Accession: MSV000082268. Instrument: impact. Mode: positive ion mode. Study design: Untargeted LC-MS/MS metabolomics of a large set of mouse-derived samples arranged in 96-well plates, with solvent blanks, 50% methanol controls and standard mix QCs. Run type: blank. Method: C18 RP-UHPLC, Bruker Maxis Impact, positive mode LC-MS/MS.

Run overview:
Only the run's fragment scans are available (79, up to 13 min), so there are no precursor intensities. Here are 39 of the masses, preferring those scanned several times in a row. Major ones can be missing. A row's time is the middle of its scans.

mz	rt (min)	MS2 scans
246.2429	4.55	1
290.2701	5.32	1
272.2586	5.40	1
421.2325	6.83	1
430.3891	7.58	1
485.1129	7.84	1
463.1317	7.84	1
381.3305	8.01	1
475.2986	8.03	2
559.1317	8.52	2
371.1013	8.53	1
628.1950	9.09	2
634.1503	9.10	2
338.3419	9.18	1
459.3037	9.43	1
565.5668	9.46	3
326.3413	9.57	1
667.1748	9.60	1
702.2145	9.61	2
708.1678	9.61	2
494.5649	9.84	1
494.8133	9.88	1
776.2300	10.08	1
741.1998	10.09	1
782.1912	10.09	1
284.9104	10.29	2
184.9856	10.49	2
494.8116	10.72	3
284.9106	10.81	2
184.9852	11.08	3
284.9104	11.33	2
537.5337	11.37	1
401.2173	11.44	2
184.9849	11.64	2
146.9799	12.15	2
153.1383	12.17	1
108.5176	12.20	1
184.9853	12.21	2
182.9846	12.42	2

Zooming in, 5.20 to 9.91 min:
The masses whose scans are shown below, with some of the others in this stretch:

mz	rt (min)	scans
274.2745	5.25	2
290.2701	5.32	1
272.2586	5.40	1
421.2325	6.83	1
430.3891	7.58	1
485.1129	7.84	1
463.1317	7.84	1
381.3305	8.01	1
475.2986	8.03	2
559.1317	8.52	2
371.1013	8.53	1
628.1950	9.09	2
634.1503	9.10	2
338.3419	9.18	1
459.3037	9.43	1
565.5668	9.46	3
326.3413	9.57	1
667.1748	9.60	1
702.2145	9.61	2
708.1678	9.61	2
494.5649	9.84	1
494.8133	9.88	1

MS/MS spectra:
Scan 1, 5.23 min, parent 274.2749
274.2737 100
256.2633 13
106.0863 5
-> Ion C16H36NO2+, likely [M+H]+ of C16H35NO2; structure open. A better scan would help confirm this.
Chance of each structure:
  Lauryldiethanolamine, CCCCCCCCCCCCN(CCO)CCO as [M+H]+, p=25%
  Palmitic acid, CCCCCCCCCCCCCCCC(=O)O as [M+NH4]+, p=5%
  other, p=70%
Peaks:
  106.0863 C4H12NO2+
  256.2633 C16H34NO+
  274.2737 C16H36NO2+ precursor

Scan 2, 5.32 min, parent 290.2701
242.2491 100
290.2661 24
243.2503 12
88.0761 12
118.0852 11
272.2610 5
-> Ion C16H36NO3+, likely [M+H]+ of C16H35NO3; structure open.
Chance of each structure for C16H35NO3 [M+H]+:
  N,N-bis(2-hydroxyethyl)dodecan-1-amine oxide, CCCCCCCCCCCC[N+]([O-])(CCO)CCO, p=46%
  other, p=54%
Peaks:
  88.0761 C4H10NO+
  118.0852 C5H12NO2+
  242.2491 C15H32NO+
  290.2661 C16H36NO3+ precursor

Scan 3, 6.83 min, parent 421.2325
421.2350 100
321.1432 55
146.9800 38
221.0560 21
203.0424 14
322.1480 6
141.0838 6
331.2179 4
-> Ion C18H39NaO7P+, likely [M+Na]+ of C18H39O7P; structure open.

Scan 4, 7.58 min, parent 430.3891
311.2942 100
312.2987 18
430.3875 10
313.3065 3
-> [M]+ of C25H52NO4; a weak lead is bis(2-hydroxyethyl)-methyl-(2-octadecanoyloxyethyl)azanium, CCCCCCCCCCCCCCCCCC(=O)OCC[N+](C)(CCO)CCO or something close to it.
Peaks:
  311.2942 C20H39O2+
  430.3875 C25H52NO4+ precursor

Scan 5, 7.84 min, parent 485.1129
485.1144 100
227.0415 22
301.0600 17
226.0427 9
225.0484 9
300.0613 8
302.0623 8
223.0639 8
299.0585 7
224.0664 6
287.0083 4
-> Reads as siloxane background ion. A better scan would help confirm this.

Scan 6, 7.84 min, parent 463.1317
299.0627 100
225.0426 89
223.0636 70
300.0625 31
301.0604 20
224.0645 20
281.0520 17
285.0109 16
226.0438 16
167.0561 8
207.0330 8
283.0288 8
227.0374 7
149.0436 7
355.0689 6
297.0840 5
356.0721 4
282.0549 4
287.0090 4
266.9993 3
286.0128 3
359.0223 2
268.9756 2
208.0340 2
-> Formula: undetermined. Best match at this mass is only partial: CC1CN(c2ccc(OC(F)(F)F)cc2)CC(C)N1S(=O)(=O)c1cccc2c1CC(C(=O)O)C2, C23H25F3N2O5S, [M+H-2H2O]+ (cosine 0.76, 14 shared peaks).

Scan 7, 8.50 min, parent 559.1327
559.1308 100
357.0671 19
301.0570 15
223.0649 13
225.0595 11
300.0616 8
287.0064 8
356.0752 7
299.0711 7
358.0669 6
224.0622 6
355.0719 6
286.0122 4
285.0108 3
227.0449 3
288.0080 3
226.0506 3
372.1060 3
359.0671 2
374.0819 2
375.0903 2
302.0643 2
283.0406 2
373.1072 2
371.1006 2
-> Reads as siloxane background ion. A better scan would help confirm this.

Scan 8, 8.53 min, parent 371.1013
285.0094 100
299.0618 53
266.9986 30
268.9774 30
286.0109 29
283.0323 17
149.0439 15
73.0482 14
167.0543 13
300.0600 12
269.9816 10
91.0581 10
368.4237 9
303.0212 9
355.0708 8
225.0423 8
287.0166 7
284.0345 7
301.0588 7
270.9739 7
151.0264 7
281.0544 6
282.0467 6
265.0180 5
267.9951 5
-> Reads as siloxane background ion.

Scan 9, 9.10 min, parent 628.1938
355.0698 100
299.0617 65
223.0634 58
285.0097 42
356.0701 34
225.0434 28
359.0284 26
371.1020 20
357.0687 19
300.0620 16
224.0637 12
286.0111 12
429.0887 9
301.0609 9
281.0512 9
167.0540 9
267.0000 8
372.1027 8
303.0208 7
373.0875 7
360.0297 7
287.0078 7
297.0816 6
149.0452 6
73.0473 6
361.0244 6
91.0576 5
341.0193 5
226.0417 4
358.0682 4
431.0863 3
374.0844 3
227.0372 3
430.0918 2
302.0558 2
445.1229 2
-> Reads as siloxane background ion.

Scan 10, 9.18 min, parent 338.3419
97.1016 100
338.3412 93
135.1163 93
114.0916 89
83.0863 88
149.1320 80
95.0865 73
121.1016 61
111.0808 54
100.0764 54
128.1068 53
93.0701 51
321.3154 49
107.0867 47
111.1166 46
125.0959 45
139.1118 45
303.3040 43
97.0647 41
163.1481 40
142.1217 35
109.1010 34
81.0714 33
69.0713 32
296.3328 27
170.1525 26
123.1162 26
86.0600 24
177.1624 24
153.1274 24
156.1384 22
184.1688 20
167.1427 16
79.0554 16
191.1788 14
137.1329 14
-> Ion C22H44NO+, likely [M+H]+ of C22H43NO; structure open.
Peaks:
  83.0863 C6H11+
  86.0600 C4H8NO+
  93.0701 C7H9+
  95.0865 C7H11+
  97.0647 C6H9O+
  97.1016 C7H13+
  100.0764 C5H10NO+
  109.1010 C8H13+
  111.0808 C7H11O+
  111.1166 C8H15+
  114.0916 C6H12NO+
  121.1016 C9H13+
  123.1162 C9H15+
  125.0959 C8H13O+
  128.1068 C7H14NO+
  135.1163 C10H15+
  137.1329 C10H17+
  139.1118 C9H15O+
  142.1217 C8H16NO+
  149.1320 C11H17+
  153.1274 C10H17O+
  156.1384 C9H18NO+
  163.1481 C12H19+
  167.1427 C11H19O+
  170.1525 C10H20NO+
  177.1624 C13H21+
  184.1688 C11H22NO+
  296.3328 C20H42N+
  303.3040 C22H39+
  321.3154 C22H41O+
  338.3412 C22H44NO+ precursor

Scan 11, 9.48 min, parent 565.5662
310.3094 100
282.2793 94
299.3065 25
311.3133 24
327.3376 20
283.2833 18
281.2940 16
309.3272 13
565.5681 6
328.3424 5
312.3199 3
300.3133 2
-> [M+H]+ of C36H72N2O2; probably N-[2-(hexadecanoylamino)ethyl]octadecanamide, CCCCCCCCCCCCCCCCCC(=O)NCCNC(=O)CCCCCCCCCCCCCCC or a near isomer. Likely class: Fatty Acyls.
Peaks:
  281.2940 C18H37N2+
  282.2793 C18H36NO+
  299.3065 C18H39N2O+
  309.3272 C20H41N2+
  310.3094 C20H40NO+
  327.3376 C20H43N2O+
  565.5681 C36H73N2O2+ precursor

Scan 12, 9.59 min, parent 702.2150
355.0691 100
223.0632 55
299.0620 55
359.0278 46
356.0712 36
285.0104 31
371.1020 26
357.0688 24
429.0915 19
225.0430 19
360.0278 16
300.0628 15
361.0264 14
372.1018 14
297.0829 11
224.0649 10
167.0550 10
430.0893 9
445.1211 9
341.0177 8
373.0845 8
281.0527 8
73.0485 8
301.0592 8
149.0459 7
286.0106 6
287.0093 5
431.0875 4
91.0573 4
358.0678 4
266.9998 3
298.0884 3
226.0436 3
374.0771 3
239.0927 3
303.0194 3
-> Reads as siloxane background ion.

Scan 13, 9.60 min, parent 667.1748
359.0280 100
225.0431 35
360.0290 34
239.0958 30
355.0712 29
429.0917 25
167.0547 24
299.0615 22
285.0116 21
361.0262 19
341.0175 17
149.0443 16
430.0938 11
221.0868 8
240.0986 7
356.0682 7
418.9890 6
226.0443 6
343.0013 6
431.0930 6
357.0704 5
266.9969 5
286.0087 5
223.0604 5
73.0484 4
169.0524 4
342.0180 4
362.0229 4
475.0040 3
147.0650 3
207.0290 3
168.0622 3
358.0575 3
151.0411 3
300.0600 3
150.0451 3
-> Reads as siloxane background ion.

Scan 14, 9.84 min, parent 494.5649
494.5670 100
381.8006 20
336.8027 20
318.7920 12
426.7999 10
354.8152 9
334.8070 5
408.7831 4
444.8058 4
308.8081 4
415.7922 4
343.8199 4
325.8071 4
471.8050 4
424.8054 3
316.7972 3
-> Reads as inorganic or metal-containing ion.

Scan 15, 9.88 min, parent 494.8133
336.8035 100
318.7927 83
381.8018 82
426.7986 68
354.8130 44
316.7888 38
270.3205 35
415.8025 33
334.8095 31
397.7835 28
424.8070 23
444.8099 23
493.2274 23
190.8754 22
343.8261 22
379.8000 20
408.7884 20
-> Reads as inorganic or metal-containing ion.

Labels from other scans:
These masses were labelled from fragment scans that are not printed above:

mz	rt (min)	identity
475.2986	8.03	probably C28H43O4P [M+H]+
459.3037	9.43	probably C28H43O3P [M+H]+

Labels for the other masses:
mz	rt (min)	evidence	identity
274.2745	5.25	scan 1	probably C16H35NO2 [M+H]+
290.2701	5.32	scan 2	probably C16H35NO3 [M+H]+
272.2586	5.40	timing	probably [M+H-H2O]+ of the molecule that gives 290.2701 (C16H35NO3)
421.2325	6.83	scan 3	probably C18H39O7P [M+Na]+
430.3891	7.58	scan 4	tentatively bis(2-hydroxyethyl)-methyl-(2-octadecanoyloxyethyl)azanium or an isomer, C25H52NO4 [M]+, usually a lab contaminant
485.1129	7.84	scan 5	probably a siloxane background ion
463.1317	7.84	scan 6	unknown
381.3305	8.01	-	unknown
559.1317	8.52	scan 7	probably a siloxane background ion
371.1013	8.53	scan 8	probably a siloxane background ion
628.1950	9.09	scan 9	probably a siloxane background ion
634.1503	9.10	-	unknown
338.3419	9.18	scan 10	probably C22H43NO [M+H]+
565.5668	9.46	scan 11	likely N-[2-(hexadecanoylamino)ethyl]octadecanamide or an isomer, C36H72N2O2 [M+H]+, usually a lab contaminant
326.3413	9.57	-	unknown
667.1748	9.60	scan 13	probably a siloxane background ion
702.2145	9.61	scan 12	probably a siloxane background ion
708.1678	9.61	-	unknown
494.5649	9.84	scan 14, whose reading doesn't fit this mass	unknown
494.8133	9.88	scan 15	probably an inorganic or metal-containing ion

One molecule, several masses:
- At 5.32 min, 2 masses probably come from one molecule, C16H35NO3: 290.2701 [M+H]+ and 272.2586 [M+H-H2O]+.